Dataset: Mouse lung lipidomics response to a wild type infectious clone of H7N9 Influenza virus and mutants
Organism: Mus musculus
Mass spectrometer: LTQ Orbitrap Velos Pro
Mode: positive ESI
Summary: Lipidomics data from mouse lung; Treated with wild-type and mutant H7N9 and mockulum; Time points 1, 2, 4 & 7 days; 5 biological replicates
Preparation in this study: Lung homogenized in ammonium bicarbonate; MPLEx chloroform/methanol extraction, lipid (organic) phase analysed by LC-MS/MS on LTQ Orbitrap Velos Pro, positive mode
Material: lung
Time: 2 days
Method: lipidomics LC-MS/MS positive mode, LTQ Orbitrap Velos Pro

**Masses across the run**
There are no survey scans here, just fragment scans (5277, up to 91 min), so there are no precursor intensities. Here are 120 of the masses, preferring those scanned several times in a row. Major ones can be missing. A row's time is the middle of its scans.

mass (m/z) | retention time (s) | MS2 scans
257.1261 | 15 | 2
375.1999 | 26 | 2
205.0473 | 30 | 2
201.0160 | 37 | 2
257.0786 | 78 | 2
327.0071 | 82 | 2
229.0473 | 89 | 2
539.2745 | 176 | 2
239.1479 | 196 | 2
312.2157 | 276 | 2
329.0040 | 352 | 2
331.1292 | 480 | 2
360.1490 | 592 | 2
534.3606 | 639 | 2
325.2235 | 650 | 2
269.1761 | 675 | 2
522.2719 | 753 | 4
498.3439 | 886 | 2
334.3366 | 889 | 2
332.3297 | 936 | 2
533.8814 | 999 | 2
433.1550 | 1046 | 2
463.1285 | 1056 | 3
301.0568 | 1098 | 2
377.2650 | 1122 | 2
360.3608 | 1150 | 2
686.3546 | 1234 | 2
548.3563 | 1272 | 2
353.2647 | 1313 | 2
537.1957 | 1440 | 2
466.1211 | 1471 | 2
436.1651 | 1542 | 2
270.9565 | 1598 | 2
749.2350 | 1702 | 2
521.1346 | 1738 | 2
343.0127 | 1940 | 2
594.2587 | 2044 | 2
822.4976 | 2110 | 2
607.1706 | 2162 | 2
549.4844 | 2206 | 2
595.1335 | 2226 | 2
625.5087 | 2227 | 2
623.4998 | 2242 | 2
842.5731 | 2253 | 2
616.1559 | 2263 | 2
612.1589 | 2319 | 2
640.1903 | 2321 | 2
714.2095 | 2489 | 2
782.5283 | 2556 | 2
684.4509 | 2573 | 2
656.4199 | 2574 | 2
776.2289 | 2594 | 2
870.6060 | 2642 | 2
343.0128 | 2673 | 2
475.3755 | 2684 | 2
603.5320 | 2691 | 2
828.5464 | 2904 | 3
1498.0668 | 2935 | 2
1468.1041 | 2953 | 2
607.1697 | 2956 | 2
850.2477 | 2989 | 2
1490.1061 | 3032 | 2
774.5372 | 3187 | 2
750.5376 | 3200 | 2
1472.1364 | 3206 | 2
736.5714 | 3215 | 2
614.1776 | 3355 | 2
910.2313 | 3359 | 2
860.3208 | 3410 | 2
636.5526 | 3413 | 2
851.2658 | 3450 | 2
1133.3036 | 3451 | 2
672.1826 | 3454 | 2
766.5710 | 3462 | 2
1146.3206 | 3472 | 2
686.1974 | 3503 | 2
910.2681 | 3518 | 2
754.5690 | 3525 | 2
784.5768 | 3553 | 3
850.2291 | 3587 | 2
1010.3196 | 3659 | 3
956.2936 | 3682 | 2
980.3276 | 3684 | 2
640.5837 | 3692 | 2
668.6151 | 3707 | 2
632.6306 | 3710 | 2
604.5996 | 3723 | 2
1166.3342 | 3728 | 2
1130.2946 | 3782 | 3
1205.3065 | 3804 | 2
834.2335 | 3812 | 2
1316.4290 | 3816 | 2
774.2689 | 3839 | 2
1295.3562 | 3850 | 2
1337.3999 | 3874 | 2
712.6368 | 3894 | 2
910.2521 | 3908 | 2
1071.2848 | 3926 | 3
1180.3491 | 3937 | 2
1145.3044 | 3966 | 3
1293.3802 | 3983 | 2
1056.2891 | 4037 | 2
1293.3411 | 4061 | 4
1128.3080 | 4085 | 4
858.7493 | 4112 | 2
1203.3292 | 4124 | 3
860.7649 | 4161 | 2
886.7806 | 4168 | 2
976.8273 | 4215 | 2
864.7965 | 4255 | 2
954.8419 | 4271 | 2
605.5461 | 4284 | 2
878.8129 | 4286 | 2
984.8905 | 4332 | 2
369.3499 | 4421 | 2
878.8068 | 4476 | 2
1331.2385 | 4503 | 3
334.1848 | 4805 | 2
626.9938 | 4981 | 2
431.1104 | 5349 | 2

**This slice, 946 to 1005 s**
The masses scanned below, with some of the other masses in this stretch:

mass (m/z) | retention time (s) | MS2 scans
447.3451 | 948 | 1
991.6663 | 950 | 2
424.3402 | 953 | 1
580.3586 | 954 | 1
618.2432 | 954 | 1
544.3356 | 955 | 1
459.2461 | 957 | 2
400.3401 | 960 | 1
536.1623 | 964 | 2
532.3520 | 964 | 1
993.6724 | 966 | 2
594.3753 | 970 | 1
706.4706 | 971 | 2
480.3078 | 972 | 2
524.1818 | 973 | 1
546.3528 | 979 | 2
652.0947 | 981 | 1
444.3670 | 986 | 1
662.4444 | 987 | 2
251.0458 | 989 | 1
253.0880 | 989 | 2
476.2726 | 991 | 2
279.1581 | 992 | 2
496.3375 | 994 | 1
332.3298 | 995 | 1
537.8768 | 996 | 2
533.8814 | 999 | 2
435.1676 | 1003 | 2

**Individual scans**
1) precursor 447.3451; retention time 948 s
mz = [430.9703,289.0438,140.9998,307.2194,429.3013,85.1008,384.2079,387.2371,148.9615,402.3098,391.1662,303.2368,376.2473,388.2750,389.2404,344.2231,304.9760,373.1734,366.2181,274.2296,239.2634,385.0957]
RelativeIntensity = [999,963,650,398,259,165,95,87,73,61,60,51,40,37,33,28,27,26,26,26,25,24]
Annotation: Best ion formula, uncertain: C28H47O4+. Much of the strong signal is not assigned to this ion.

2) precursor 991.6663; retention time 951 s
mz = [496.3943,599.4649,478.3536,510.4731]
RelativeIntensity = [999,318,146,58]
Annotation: The ion is C48H101N2O14P2+. This scan alone may not settle the call.

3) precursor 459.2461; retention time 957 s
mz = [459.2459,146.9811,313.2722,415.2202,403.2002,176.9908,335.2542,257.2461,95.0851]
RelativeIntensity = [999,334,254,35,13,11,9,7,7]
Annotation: [M+Na]+ of C21H41O7P; a weak lead is C=COP(=O)(O)OCC(O)COC(=O)CCCCCCCCCCCCCCC or something close to it. Likely class: Glycerophospholipids.
Possible structures for C21H41O7P [M+Na]+ (probability): C=COP(=O)(O)OCC(O)COC(=O)CCCCCCCCCCCCCCC 0.25 | CCCCCCCCCCCCCCCC(=O)OCC(O)COP1(=O)OCCO1 (in silico) 0.10 | none of these 0.65
Peak assignments: 459.2459 = C21H41NaO7P+ precursor | 415.2202 = C19H37NaO6P+ (loss of C2H4O) | 313.2722 = C19H37O3+ | 146.9811 = C2H5NaO4P+

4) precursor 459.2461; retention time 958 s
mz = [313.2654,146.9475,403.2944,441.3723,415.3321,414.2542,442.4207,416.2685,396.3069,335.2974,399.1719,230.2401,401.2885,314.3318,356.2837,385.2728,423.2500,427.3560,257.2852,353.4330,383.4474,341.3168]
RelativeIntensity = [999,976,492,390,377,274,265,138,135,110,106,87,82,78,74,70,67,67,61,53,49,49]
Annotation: Best ion formula, uncertain: C21H41NaO7P+. This scan alone may not settle the call.

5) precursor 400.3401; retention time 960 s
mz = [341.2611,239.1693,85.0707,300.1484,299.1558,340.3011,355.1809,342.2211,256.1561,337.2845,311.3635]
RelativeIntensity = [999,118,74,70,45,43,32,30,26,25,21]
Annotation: The ion is C23H46NO4+. Much of the strong signal is not assigned to this ion.

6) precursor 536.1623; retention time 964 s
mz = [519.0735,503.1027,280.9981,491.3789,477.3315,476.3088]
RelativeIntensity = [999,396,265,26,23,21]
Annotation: Reads as siloxane background ion. This scan alone may not settle the call.

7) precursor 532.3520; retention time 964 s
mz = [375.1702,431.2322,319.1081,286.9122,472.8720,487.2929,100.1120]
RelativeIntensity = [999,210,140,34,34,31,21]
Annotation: Formula candidates: C31H51NO4P+, score 0.28. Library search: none.

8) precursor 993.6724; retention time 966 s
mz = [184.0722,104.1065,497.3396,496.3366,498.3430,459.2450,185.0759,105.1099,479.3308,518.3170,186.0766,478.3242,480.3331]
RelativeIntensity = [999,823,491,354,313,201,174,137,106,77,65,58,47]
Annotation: Best ion formula, uncertain: C48H101N2O14P2+. The selected precursor is its M+2 isotope peak.

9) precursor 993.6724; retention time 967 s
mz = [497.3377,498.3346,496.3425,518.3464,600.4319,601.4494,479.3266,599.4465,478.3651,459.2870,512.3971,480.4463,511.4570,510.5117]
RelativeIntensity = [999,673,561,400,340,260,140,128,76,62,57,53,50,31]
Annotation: Best ion formula, uncertain: C48H101N2O14P2+. The selected precursor is its M+2 isotope peak.

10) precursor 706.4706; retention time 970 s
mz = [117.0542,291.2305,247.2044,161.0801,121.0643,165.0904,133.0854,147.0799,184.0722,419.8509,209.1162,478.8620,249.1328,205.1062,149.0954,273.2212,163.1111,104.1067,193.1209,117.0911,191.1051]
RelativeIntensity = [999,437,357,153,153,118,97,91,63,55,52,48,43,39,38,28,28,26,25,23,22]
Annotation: [M+NH4]+ of C36H64O12; a weak lead is CCCCCCCCCc1ccc(OCCOCCOCCOCCOCCOCCOCCOCCOCCOCC(=O)OC)cc1 or something close to it. Likely class: Phenol ethers.
Possible structures for C36H64O12 [M+NH4]+ (probability): CCCCCCCCCc1ccc(OCCOCCOCCOCCOCCOCCOCCOCCOCCOCC(=O)OC)cc1 0.33 | CCCCCCCCCc1ccc(OCCOCCOCCOCCOCCOCCOCCOCCOCCOCCC(=O)O)cc1 0.11 | none of these 0.56
Peak assignments: 291.2305 = C19H31O2+ | 249.1328 = C11H21O6+ | 247.2044 = C17H27O+ | 209.1162 = C12H17O3+ | 165.0904 = C10H13O2+ | 161.0801 = C7H13O4+ | 147.0799 = C10H11O+ | 133.0854 = C6H13O3+ | 121.0643 = C8H9O+ | 117.0542 = C5H9O3+

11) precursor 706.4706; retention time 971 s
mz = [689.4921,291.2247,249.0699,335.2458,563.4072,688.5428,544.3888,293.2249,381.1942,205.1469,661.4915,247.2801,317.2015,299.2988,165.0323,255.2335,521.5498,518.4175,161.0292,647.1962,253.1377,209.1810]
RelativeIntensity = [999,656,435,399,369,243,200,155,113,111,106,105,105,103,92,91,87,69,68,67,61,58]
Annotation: Best ion formula, uncertain: C36H68NO12+. This scan alone may not settle the call. Much of the strong signal is not assigned to this ion.

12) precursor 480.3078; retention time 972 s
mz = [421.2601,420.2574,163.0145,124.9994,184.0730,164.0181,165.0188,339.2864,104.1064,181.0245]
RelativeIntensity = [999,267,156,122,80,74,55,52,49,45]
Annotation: Best ion formula, uncertain: C23H47NO7P+. This scan alone may not settle the call.

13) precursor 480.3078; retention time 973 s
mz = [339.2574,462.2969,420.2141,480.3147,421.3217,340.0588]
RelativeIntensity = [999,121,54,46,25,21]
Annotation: Best ion formula, uncertain: C23H47NO7P+. This scan alone may not settle the call. Much of the strong signal is not assigned to this ion.

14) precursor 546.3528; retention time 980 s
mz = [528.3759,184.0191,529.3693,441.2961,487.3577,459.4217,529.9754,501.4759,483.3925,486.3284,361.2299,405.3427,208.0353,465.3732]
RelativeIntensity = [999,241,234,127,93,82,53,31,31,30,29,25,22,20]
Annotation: The ion is C28H53NO7P+. This scan alone may not settle the call. Much of the strong signal is not assigned to this ion.

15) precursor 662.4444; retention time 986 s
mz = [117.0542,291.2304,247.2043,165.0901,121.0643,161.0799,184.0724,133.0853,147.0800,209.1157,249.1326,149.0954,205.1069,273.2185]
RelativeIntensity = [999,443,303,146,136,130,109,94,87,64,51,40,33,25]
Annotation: [M+NH4]+ of C34H60O11; a weak lead is CCCCCCCCCc1ccc(OCCOCCOCCOCCOCCOCCOCCOCCOCC(=O)OC)cc1 or something close to it. Likely class: Phenol ethers.
Possible structures for C34H60O11 [M+NH4]+ (probability): CCCCCCCCCc1ccc(OCCOCCOCCOCCOCCOCCOCCOCCOCC(=O)OC)cc1 0.24 | CCCCCCCCCc1ccc(OCCOCCOCCOCCOCCOCCOCCOCCOCCC(=O)O)cc1 0.17 | none of these 0.59
Peak assignments: 291.2304 = C19H31O2+ | 249.1326 = C11H21O6+ | 247.2043 = C17H27O+ | 209.1157 = C12H17O3+ | 165.0901 = C10H13O2+ | 161.0799 = C7H13O4+ | 147.0800 = C10H11O+ | 133.0853 = C6H13O3+ | 121.0643 = C8H9O+ | 117.0542 = C5H9O3+

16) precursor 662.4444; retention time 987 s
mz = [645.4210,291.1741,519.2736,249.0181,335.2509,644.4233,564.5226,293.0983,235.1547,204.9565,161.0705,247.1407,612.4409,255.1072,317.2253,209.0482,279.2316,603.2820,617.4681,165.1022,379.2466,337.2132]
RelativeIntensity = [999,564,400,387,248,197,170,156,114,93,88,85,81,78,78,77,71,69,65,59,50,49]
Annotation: [M+NH4]+ of C34H60O11; a weak lead is CCCCCCCCCc1ccc(OCCOCCOCCOCCOCCOCCOCCOCCOCC(=O)OC)cc1 or something close to it. Likely class: Phenol ethers. This scan alone may not settle the call.
Possible structures for C34H60O11 [M+NH4]+ (probability): CCCCCCCCCc1ccc(OCCOCCOCCOCCOCCOCCOCCOCCOCC(=O)OC)cc1 0.37 | CCCCCCCCCc1ccc(OCCOCCOCCOCCOCCOCCOCCOCCOCCC(=O)O)cc1 0.15 | none of these 0.48
Peak assignments: 645.4210 = C34H61O11+ (loss of NH3) | 337.2132 = C23H29O2+ | 317.2253 = C24H29+ | 291.1741 = C21H23O+ | 279.2316 = C18H31O2+ | 255.1072 = C9H19O8+ | 235.1547 = C14H21NO2+•

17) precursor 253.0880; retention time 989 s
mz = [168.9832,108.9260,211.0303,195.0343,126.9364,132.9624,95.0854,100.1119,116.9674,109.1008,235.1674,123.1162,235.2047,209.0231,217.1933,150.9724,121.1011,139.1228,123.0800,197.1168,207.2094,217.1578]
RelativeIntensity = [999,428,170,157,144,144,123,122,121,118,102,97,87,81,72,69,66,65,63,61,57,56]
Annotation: Small ions: 123.1162 C9H15+, 121.1011 C9H13+, 109.1008 C8H13+, 95.0854 C7H11+. No formula scored well. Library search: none.

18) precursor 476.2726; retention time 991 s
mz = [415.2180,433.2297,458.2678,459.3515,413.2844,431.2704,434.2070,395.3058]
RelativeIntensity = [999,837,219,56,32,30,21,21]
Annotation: Likely the lipid LPE 16:0 (C21H44NO7P, [M+Na]+).
Peak assignments: 433.2297 = C19H39NaO7P+ (loss of C2H5N) | 415.2180 = C19H37NaO6P+ (loss of C2H7NO)

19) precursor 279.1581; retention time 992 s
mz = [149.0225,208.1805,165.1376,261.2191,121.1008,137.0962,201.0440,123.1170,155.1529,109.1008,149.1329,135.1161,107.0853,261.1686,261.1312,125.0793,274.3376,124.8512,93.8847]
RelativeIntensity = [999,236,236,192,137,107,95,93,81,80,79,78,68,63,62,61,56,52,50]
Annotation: Likely formula C16H22O4 ([M+H]+, ion C16H23O4+). Likely class: Benzene and substituted derivatives.
Possible structures for C16H22O4 [M+H]+ (probability): Dibutyl phthalate, CCCCOC(=O)c1ccccc1C(=O)OCCCC 0.13 | none of these 0.87
Peak assignments: 149.0225 = C8H5O3+ | 137.0962 = C9H13O+ | 135.1161 = C10H15+ | 123.1170 = C9H15+ | 121.1008 = C9H13+ | 109.1008 = C8H13+ | 107.0853 = C8H11+

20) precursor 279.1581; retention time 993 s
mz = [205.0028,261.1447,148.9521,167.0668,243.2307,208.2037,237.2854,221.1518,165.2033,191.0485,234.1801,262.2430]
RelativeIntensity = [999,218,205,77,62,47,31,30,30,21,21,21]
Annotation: The ion is C16H23O4+. This scan alone may not settle the call. Much of the strong signal is not assigned to this ion.

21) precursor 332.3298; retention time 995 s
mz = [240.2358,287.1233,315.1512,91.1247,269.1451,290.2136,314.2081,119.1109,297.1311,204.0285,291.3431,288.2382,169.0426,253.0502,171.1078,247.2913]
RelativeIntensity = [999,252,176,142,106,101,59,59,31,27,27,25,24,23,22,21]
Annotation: Best ion formula, uncertain: C23H42N+. This scan alone may not settle the call.

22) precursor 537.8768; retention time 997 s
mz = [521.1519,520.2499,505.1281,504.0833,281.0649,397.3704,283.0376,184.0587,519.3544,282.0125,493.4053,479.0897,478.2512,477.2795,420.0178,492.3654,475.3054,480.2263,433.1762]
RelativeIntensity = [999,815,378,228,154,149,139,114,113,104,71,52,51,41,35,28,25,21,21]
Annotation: Reads as inorganic or metal-containing ion. This scan alone may not settle the call.

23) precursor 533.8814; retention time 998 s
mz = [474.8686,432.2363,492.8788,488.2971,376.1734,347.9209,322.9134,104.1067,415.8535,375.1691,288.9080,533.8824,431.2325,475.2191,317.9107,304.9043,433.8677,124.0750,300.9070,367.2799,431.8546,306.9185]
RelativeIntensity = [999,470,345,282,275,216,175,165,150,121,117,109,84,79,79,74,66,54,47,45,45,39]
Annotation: Reads as inorganic or metal-containing ion.

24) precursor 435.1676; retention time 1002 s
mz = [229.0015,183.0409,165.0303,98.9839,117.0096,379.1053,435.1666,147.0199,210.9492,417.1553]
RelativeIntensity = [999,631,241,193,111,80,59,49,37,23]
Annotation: Likely formula C19H32O7P2 ([M+H]+, ion C19H33O7P2+).
Possible structures for C19H32O7P2 [M+H]+ (probability): CC(C)(C)c1ccc(OP2OCC(CO)(COP(O)O)CO2)c(C(C)(C)C)c1 (in silico) 0.18 | none of these 0.82
Peak assignments: 435.1666 = C19H33O7P2+ precursor | 379.1053 = C15H25O7P2+ (loss of C4H8) | 229.0015 = C5H11O6P2+ | 165.0303 = C5H10O4P+ | 147.0199 = C5H8O3P+ | 98.9839 = H4O4P+

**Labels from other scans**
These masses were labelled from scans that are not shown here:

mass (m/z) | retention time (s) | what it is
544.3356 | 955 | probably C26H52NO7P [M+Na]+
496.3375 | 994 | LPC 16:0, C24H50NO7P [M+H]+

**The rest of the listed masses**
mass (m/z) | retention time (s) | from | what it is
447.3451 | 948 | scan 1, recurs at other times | tentatively C28H47O4+ (the spectrum may be mixed) (perhaps background, or a peak's tail)
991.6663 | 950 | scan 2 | probably C48H101N2O14P2+
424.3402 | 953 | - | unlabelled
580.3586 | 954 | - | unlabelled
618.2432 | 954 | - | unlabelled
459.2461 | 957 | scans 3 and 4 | tentatively C=COP(=O)(O)OCC(O)COC(=O)CCCCCCCCCCCCCCC or an isomer, C21H41O7P [M+Na]+
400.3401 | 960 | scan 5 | probably C23H46NO4+ (the spectrum may be mixed)
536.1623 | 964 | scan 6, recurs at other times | probably a siloxane background ion (perhaps background, or a peak's tail)
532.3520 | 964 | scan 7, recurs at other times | unlabelled (perhaps background, or a peak's tail)
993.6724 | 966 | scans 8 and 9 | perhaps an isotope peak of C48H101N2O14P2+
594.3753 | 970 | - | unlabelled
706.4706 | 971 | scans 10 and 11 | tentatively CCCCCCCCCc1ccc(OCCOCCOCCOCCOCCOCCOCCOCCOCCOCC(=O)OC)cc1 or an isomer, C36H64O12 [M+NH4]+, usually a lab contaminant
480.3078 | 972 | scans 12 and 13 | tentatively C23H47NO7P+
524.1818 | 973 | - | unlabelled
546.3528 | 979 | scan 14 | probably C28H53NO7P+ (the spectrum may be mixed)
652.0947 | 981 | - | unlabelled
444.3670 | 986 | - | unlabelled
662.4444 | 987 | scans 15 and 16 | tentatively CCCCCCCCCc1ccc(OCCOCCOCCOCCOCCOCCOCCOCCOCC(=O)OC)cc1 or an isomer, C34H60O11 [M+NH4]+, usually a lab contaminant
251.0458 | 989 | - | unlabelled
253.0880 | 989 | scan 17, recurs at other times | unlabelled (perhaps background, or a peak's tail)
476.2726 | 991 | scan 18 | likely LPE 16:0, C21H44NO7P [M+Na]+
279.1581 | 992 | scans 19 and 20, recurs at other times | probably C16H22O4 [M+H]+ (perhaps background, or a peak's tail)
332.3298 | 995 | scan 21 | tentatively C23H42N+
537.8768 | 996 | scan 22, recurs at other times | probably an inorganic or metal-containing ion (perhaps background, or a peak's tail)
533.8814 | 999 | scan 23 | probably an inorganic or metal-containing ion
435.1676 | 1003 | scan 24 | probably C19H32O7P2 [M+H]+